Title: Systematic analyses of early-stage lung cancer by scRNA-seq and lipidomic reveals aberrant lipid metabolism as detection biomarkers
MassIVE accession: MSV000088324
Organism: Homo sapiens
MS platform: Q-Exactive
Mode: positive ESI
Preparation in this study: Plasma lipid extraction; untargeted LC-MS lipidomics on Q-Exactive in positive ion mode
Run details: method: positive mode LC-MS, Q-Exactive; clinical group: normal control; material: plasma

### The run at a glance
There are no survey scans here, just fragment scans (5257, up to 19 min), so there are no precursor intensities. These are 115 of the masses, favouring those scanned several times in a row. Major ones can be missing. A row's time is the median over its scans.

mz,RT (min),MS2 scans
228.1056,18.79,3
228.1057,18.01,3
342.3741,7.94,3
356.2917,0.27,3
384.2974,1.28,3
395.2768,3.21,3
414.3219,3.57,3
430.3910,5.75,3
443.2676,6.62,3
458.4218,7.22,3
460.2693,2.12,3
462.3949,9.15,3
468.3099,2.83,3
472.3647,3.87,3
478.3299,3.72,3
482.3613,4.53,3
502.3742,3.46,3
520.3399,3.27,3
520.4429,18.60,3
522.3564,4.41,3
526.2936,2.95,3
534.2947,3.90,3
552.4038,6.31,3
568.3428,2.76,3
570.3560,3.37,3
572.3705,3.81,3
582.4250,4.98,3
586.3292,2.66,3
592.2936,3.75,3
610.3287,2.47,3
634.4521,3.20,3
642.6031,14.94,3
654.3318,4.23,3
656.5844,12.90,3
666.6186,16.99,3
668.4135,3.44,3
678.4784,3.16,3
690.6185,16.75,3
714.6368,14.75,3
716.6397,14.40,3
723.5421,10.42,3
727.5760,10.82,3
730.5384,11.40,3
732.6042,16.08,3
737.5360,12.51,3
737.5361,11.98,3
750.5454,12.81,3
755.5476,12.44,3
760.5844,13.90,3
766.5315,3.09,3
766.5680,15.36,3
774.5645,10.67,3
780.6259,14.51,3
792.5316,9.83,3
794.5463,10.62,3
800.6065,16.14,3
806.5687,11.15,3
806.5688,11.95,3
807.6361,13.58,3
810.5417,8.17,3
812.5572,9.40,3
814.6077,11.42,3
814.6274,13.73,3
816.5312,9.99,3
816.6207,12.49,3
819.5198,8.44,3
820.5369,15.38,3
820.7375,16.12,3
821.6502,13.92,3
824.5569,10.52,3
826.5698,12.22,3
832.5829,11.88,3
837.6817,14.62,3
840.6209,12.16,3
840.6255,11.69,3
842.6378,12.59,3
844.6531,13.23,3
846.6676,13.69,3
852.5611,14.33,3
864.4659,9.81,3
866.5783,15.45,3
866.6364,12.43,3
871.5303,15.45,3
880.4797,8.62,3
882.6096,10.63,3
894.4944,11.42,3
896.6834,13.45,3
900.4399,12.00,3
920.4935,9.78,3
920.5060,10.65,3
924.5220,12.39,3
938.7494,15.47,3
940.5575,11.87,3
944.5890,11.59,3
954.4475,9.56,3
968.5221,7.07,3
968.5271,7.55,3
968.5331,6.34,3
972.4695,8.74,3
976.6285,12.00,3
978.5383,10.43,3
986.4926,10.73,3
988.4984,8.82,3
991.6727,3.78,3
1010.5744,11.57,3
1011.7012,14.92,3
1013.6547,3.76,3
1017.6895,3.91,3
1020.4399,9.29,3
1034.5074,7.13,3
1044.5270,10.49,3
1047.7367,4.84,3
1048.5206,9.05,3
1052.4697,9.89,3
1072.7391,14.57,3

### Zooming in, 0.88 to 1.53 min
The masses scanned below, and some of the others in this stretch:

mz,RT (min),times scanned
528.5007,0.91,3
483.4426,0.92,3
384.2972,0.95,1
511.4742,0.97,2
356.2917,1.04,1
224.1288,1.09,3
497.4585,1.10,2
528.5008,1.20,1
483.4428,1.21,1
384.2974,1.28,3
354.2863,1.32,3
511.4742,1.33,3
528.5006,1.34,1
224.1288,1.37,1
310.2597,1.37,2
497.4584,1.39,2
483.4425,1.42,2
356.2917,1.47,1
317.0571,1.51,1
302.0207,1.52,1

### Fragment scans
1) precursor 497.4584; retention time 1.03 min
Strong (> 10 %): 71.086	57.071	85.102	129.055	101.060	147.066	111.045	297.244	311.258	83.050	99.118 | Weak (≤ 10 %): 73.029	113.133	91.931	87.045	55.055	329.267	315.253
Ion formula C31H61O4+; adduct and structure open. Class: Fatty Acyls.
Assigned peaks: 311.258 C19H35O3+ | 297.244 C18H33O3+ | 147.066 C6H11O4+ | 129.055 C6H9O3+ | 113.133 C8H17+ | 111.045 C6H7O2+ | 101.060 C5H9O2+ | 99.118 C7H15+ | 87.045 C4H7O2+ | 85.102 C6H13+ | 83.050 C5H7O+ | 73.029 C3H5O2+ | 71.086 C5H11+ | 57.071 C4H9+ | 55.055 C4H7+

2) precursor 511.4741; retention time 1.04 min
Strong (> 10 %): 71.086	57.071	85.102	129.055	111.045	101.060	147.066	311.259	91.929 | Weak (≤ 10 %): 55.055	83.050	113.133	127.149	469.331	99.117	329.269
Ion formula C32H63O4+; adduct and structure open.
Assigned peaks: 311.259 C19H35O3+ | 147.066 C6H11O4+ | 129.055 C6H9O3+ | 127.149 C9H19+ | 113.133 C8H17+ | 111.045 C6H7O2+ | 101.060 C5H9O2+ | 99.117 C7H15+ | 85.102 C6H13+ | 83.050 C5H7O+ | 71.086 C5H11+ | 57.071 C4H9+ | 55.055 C4H7+

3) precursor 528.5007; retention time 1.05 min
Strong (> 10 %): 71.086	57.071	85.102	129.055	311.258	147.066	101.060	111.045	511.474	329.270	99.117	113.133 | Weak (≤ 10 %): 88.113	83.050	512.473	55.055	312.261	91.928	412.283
Likely formula C32H62O4 ([M+NH4]+, ion C32H66NO4+). Class: Fatty Acyls.
Possible structures for C32H62O4 [M+NH4]+ (probability): bis(11-methyldodecyl) hexanedioate, CC(C)CCCCCCCCCCOC(=O)CCCCC(=O)OCCCCCCCCCCC(C)C, p=23% | ditridecyl hexanedioate, CCCCCCCCCCCCCOC(=O)CCCCC(=O)OCCCCCCCCCCCCC, p=6% | bis(3-butylnonyl) hexanedioate, CCCCCCC(CCCC)CCOC(=O)CCCCC(=O)OCCC(CCCC)CCCCCC, p=5% | something else, p=66%
Assigned peaks: 512.473 C31H62NO4+ (loss of CH4) | 511.474 C32H63O4+ (loss of NH3) | 329.270 C19H37O4+ | 147.066 C6H11O4+ | 129.055 C6H9O3+ | 113.133 C8H17+ | 111.045 C6H7O2+ | 101.060 C5H9O2+ | 99.117 C7H15+ | 85.102 C6H13+ | 83.050 C5H7O+ | 71.086 C5H11+ | 57.071 C4H9+ | 55.055 C4H7+

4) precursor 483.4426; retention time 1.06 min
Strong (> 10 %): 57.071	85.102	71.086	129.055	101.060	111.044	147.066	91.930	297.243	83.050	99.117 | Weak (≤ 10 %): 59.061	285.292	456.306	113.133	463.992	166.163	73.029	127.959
Likely formula C30H58O4 ([M+H]+, ion C30H59O4+).
Possible structures for C30H58O4 [M+H]+ (probability): bis(10-methylundecyl) hexanedioate, CC(C)CCCCCCCCCOC(=O)CCCCC(=O)OCCCCCCCCCC(C)C, p=24% | didodecyl hexanedioate, CCCCCCCCCCCCOC(=O)CCCCC(=O)OCCCCCCCCCCCC, p=9% | bis(2-ethyldecyl) hexanedioate, CCCCCCCCC(CC)COC(=O)CCCCC(=O)OCC(CC)CCCCCCCC, p=5% | bis(2-butyloctyl) hexanedioate, CCCCCCC(CCCC)COC(=O)CCCCC(=O)OCC(CCCC)CCCCCC, p=4% | something else, p=58%
Assigned peaks: 297.243 C18H33O3+ | 147.066 C6H11O4+ | 129.055 C6H9O3+ | 113.133 C8H17+ | 111.044 C6H7O2+ | 101.060 C5H9O2+ | 99.117 C7H15+ | 85.102 C6H13+ | 83.050 C5H7O+ | 73.029 C3H5O2+ | 71.086 C5H11+ | 57.071 C4H9+

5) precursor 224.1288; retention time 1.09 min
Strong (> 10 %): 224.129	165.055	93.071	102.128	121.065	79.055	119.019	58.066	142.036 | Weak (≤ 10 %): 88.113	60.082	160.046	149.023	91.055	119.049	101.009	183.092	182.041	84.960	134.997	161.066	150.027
Ion formula C12H18NO3+; adduct and structure open.
Assigned peaks: 224.129 precursor | 165.055 C9H9O3+ (loss of C3H9N) | 121.065 C8H9O+ | 119.049 C8H7O+ | 93.071 C7H9+ | 91.055 C7H7+ | 88.113 C5H14N+ | 79.055 C6H7+ | 60.082 C3H10N+ | 58.066 C3H8N+

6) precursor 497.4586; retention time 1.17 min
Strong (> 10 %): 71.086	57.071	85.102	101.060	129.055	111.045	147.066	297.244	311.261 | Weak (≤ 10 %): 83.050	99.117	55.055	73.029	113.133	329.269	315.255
Ion formula C31H61O4+; adduct and structure open. Class: Fatty Acyls.
Assigned peaks: 311.261 C19H35O3+ | 297.244 C18H33O3+ | 147.066 C6H11O4+ | 129.055 C6H9O3+ | 113.133 C8H17+ | 111.045 C6H7O2+ | 101.060 C5H9O2+ | 99.117 C7H15+ | 85.102 C6H13+ | 83.050 C5H7O+ | 73.029 C3H5O2+ | 71.086 C5H11+ | 57.071 C4H9+ | 55.055 C4H7+

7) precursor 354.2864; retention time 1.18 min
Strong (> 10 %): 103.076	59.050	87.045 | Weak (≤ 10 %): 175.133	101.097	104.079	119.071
Likely formula C17H36O6 ([M+NH4]+, ion C17H40NO6+). Class: Organooxygen compounds.
Possible structures for C17H36O6 [M+NH4]+ (probability): CCCCOCCOCCOCOCCOCCOCCCC, p=42% | something else, p=58%
Assigned peaks: 175.133 C9H19O3+ | 103.076 C5H11O2+ | 87.045 C4H7O2+ | 59.050 C3H7O+

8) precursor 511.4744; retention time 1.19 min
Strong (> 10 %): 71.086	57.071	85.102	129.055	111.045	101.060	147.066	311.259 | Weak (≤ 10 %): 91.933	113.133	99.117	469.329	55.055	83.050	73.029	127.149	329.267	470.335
Ion formula C32H63O4+; adduct and structure open.
Assigned peaks: 311.259 C19H35O3+ | 147.066 C6H11O4+ | 129.055 C6H9O3+ | 113.133 C8H17+ | 111.045 C6H7O2+ | 101.060 C5H9O2+ | 99.117 C7H15+ | 85.102 C6H13+ | 71.086 C5H11+ | 57.071 C4H9+

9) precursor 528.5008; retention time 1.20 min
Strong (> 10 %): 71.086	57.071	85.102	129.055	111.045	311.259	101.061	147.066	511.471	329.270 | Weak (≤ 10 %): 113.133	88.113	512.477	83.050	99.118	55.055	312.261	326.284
Likely formula C32H62O4 ([M+NH4]+, ion C32H66NO4+).
Possible structures for C32H62O4 [M+NH4]+ (probability): bis(11-methyldodecyl) hexanedioate, CC(C)CCCCCCCCCCOC(=O)CCCCC(=O)OCCCCCCCCCCC(C)C, p=23% | ditridecyl hexanedioate, CCCCCCCCCCCCCOC(=O)CCCCC(=O)OCCCCCCCCCCCCC, p=6% | bis(3-butylnonyl) hexanedioate, CCCCCCC(CCCC)CCOC(=O)CCCCC(=O)OCCC(CCCC)CCCCCC, p=5% | something else, p=66%
Assigned peaks: 511.471 C32H63O4+ (loss of NH3) | 329.270 C19H37O4+ | 147.066 C6H11O4+ | 129.055 C6H9O3+ | 113.133 C8H17+ | 111.045 C6H7O2+ | 101.061 C5H9O2+ | 99.118 C7H15+ | 85.102 C6H13+ | 83.050 C5H7O+ | 71.086 C5H11+ | 57.071 C4H9+

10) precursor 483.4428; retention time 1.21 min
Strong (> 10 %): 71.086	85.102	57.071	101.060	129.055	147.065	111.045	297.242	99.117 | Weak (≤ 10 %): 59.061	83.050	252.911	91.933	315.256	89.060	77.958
Likely formula C30H58O4 ([M+H]+, ion C30H59O4+).
Possible structures for C30H58O4 [M+H]+ (probability): bis(10-methylundecyl) hexanedioate, CC(C)CCCCCCCCCOC(=O)CCCCC(=O)OCCCCCCCCCC(C)C, p=24% | didodecyl hexanedioate, CCCCCCCCCCCCOC(=O)CCCCC(=O)OCCCCCCCCCCCC, p=9% | bis(2-ethyldecyl) hexanedioate, CCCCCCCCC(CC)COC(=O)CCCCC(=O)OCC(CC)CCCCCCCC, p=5% | bis(2-butyloctyl) hexanedioate, CCCCCCC(CCCC)COC(=O)CCCCC(=O)OCC(CCCC)CCCCCC, p=4% | something else, p=58%
Assigned peaks: 315.256 C18H35O4+ | 297.242 C18H33O3+ | 147.065 C6H11O4+ | 129.055 C6H9O3+ | 111.045 C6H7O2+ | 101.060 C5H9O2+ | 99.117 C7H15+ | 85.102 C6H13+ | 83.050 C5H7O+ | 71.086 C5H11+ | 57.071 C4H9+

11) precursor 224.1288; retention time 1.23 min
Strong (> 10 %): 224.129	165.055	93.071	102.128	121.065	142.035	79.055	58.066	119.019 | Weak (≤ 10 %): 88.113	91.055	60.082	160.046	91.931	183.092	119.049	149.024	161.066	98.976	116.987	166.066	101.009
Ion formula C12H18NO3+; adduct and structure open.
Assigned peaks: 224.129 precursor | 165.055 C9H9O3+ (loss of C3H9N) | 121.065 C8H9O+ | 119.049 C8H7O+ | 93.071 C7H9+ | 91.055 C7H7+ | 88.113 C5H14N+ | 79.055 C6H7+ | 60.082 C3H10N+ | 58.066 C3H8N+

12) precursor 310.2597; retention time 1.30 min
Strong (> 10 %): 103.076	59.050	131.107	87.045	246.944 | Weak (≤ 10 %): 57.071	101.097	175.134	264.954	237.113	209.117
Likely formula C15H32O5 ([M+NH4]+, ion C15H36NO5+). Class: Organooxygen compounds.
Possible structures for C15H32O5 [M+NH4]+ (probability): CCCCOCCOCCOCOCCOCCCC (in silico), p=19% | something else, p=81%
Assigned peaks: 131.107 C7H15O2+ | 103.076 C5H11O2+ | 101.097 C6H13O+ | 87.045 C4H7O2+ | 59.050 C3H7O+ | 57.071 C4H9+

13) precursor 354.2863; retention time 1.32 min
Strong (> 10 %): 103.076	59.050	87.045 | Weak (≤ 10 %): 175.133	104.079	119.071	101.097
Likely formula C17H36O6 ([M+NH4]+, ion C17H40NO6+). Class: Organooxygen compounds.
Possible structures for C17H36O6 [M+NH4]+ (probability): CCCCOCCOCCOCOCCOCCOCCCC, p=42% | something else, p=58%
Assigned peaks: 175.133 C9H19O3+ | 103.076 C5H11O2+ | 87.045 C4H7O2+ | 59.050 C3H7O+

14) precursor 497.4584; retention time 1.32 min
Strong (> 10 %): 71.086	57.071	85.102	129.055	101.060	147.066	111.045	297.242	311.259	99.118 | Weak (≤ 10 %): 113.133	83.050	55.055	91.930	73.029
Ion formula C31H61O4+; adduct and structure open.
Assigned peaks: 311.259 C19H35O3+ | 297.242 C18H33O3+ | 147.066 C6H11O4+ | 129.055 C6H9O3+ | 113.133 C8H17+ | 111.045 C6H7O2+ | 101.060 C5H9O2+ | 99.118 C7H15+ | 85.102 C6H13+ | 83.050 C5H7O+ | 71.086 C5H11+ | 57.071 C4H9+ | 55.055 C4H7+

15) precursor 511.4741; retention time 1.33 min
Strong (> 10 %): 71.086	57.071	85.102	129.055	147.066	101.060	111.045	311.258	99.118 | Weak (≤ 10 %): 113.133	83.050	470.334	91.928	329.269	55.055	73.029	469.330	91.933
Ion formula C32H63O4+; adduct and structure open.
Assigned peaks: 329.269 C19H37O4+ | 311.258 C19H35O3+ | 147.066 C6H11O4+ | 129.055 C6H9O3+ | 113.133 C8H17+ | 111.045 C6H7O2+ | 101.060 C5H9O2+ | 99.118 C7H15+ | 85.102 C6H13+ | 83.050 C5H7O+ | 71.086 C5H11+ | 57.071 C4H9+ | 55.055 C4H7+

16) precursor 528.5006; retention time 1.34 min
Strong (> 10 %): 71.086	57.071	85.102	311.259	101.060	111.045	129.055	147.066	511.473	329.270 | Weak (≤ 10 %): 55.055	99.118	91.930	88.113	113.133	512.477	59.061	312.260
Likely formula C32H62O4 ([M+NH4]+, ion C32H66NO4+).
Possible structures for C32H62O4 [M+NH4]+ (probability): bis(11-methyldodecyl) hexanedioate, CC(C)CCCCCCCCCCOC(=O)CCCCC(=O)OCCCCCCCCCCC(C)C, p=23% | ditridecyl hexanedioate, CCCCCCCCCCCCCOC(=O)CCCCC(=O)OCCCCCCCCCCCCC, p=6% | bis(3-butylnonyl) hexanedioate, CCCCCCC(CCCC)CCOC(=O)CCCCC(=O)OCCC(CCCC)CCCCCC, p=5% | something else, p=66%
Assigned peaks: 511.473 C32H63O4+ (loss of NH3) | 329.270 C19H37O4+ | 147.066 C6H11O4+ | 129.055 C6H9O3+ | 113.133 C8H17+ | 111.045 C6H7O2+ | 101.060 C5H9O2+ | 99.118 C7H15+ | 85.102 C6H13+ | 71.086 C5H11+ | 57.071 C4H9+ | 55.055 C4H7+

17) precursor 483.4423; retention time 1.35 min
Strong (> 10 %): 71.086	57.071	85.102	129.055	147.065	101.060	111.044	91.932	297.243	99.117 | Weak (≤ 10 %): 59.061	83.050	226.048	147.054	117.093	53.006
Likely formula C30H58O4 ([M+H]+, ion C30H59O4+).
Possible structures for C30H58O4 [M+H]+ (probability): bis(10-methylundecyl) hexanedioate, CC(C)CCCCCCCCCOC(=O)CCCCC(=O)OCCCCCCCCCC(C)C, p=24% | didodecyl hexanedioate, CCCCCCCCCCCCOC(=O)CCCCC(=O)OCCCCCCCCCCCC, p=9% | bis(2-ethyldecyl) hexanedioate, CCCCCCCCC(CC)COC(=O)CCCCC(=O)OCC(CC)CCCCCCCC, p=5% | bis(2-butyloctyl) hexanedioate, CCCCCCC(CCCC)COC(=O)CCCCC(=O)OCC(CCCC)CCCCCC, p=4% | something else, p=58%
Assigned peaks: 297.243 C18H33O3+ | 147.065 C6H11O4+ | 129.055 C6H9O3+ | 111.044 C6H7O2+ | 101.060 C5H9O2+ | 99.117 C7H15+ | 85.102 C6H13+ | 83.050 C5H7O+ | 71.086 C5H11+ | 57.071 C4H9+

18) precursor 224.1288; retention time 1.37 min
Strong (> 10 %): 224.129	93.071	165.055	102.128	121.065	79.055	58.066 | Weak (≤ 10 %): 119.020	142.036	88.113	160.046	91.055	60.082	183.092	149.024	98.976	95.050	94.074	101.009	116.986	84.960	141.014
Ion formula C12H18NO3+; adduct and structure open.
Assigned peaks: 224.129 precursor | 165.055 C9H9O3+ (loss of C3H9N) | 121.065 C8H9O+ | 95.050 C6H7O+ | 93.071 C7H9+ | 91.055 C7H7+ | 88.113 C5H14N+ | 79.055 C6H7+ | 60.082 C3H10N+ | 58.066 C3H8N+

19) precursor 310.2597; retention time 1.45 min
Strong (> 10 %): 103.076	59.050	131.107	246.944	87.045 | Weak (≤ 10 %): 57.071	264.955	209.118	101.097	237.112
Likely formula C15H32O5 ([M+NH4]+, ion C15H36NO5+).
Possible structures for C15H32O5 [M+NH4]+ (probability): CCCCOCCOCCOCOCCOCCCC (in silico), p=19% | something else, p=81%
Assigned peaks: 131.107 C7H15O2+ | 103.076 C5H11O2+ | 101.097 C6H13O+ | 87.045 C4H7O2+ | 59.050 C3H7O+ | 57.071 C4H9+

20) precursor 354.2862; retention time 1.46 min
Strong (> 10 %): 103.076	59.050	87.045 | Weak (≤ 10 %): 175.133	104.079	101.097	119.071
Likely formula C17H36O6 ([M+NH4]+, ion C17H40NO6+). Class: Organooxygen compounds.
Possible structures for C17H36O6 [M+NH4]+ (probability): CCCCOCCOCCOCOCCOCCOCCCC, p=42% | something else, p=58%
Assigned peaks: 175.133 C9H19O3+ | 103.076 C5H11O2+ | 87.045 C4H7O2+ | 59.050 C3H7O+

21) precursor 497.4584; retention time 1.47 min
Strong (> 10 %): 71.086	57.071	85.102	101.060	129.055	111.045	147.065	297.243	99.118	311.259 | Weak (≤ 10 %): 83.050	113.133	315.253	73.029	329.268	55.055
Ion formula C31H61O4+; adduct and structure open.
Assigned peaks: 311.259 C19H35O3+ | 297.243 C18H33O3+ | 147.065 C6H11O4+ | 129.055 C6H9O3+ | 113.133 C8H17+ | 111.045 C6H7O2+ | 101.060 C5H9O2+ | 99.118 C7H15+ | 85.102 C6H13+ | 83.050 C5H7O+ | 71.086 C5H11+ | 57.071 C4H9+

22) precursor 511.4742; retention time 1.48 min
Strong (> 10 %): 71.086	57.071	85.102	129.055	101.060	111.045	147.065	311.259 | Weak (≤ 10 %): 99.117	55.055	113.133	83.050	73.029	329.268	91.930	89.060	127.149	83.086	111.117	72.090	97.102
Ion formula C32H63O4+; adduct and structure open. Class: Fatty Acyls.
Assigned peaks: 329.268 C19H37O4+ | 311.259 C19H35O3+ | 147.065 C6H11O4+ | 129.055 C6H9O3+ | 113.133 C8H17+ | 111.045 C6H7O2+ | 101.060 C5H9O2+ | 99.117 C7H15+ | 85.102 C6H13+ | 83.050 C5H7O+ | 73.029 C3H5O2+ | 71.086 C5H11+ | 57.071 C4H9+ | 55.055 C4H7+

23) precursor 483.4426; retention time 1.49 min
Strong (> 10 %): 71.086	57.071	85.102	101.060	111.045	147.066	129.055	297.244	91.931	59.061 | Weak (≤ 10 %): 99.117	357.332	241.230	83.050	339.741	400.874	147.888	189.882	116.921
Likely formula C30H58O4 ([M+H]+, ion C30H59O4+). Class: Fatty Acyls.
Possible structures for C30H58O4 [M+H]+ (probability): bis(10-methylundecyl) hexanedioate, CC(C)CCCCCCCCCOC(=O)CCCCC(=O)OCCCCCCCCCC(C)C, p=24% | didodecyl hexanedioate, CCCCCCCCCCCCOC(=O)CCCCC(=O)OCCCCCCCCCCCC, p=9% | bis(2-ethyldecyl) hexanedioate, CCCCCCCCC(CC)COC(=O)CCCCC(=O)OCC(CC)CCCCCCCC, p=5% | bis(2-butyloctyl) hexanedioate, CCCCCCC(CCCC)COC(=O)CCCCC(=O)OCC(CCCC)CCCCCC, p=4% | something else, p=58%
Assigned peaks: 297.244 C18H33O3+ | 147.066 C6H11O4+ | 129.055 C6H9O3+ | 111.045 C6H7O2+ | 101.060 C5H9O2+ | 99.117 C7H15+ | 85.102 C6H13+ | 83.050 C5H7O+ | 71.086 C5H11+ | 57.071 C4H9+

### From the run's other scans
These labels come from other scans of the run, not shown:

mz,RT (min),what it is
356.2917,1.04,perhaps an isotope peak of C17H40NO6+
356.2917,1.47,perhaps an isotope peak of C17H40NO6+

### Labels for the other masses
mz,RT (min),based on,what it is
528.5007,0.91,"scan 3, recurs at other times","probably C32H62O4 [M+NH4]+ (perhaps background, or a peak's tail)"
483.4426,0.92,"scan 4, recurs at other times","probably C30H58O4 [M+H]+ (perhaps background, or a peak's tail)"
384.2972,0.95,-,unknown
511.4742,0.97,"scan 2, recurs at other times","C32H63O4+ (perhaps background, or a peak's tail)"
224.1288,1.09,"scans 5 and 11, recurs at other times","C12H18NO3+ (perhaps background, or a peak's tail)"
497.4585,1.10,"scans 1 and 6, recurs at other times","C31H61O4+ (perhaps background, or a peak's tail)"
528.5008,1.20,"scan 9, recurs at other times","probably C32H62O4 [M+NH4]+ (perhaps background, or a peak's tail)"
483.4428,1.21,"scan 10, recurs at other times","probably C30H58O4 [M+H]+ (perhaps background, or a peak's tail)"
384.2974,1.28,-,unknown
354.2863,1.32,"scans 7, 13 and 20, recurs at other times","probably C17H36O6 [M+NH4]+ (perhaps background, or a peak's tail)"
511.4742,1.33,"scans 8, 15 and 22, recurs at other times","C32H63O4+ (perhaps background, or a peak's tail)"
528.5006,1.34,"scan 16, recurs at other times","probably C32H62O4 [M+NH4]+ (perhaps background, or a peak's tail)"
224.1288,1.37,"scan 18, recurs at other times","C12H18NO3+ (perhaps background, or a peak's tail)"
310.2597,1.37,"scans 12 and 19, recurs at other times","probably C15H32O5 [M+NH4]+ (perhaps background, or a peak's tail)"
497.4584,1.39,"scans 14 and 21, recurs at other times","C31H61O4+ (perhaps background, or a peak's tail)"
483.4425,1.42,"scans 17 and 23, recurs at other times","probably C30H58O4 [M+H]+ (perhaps background, or a peak's tail)"
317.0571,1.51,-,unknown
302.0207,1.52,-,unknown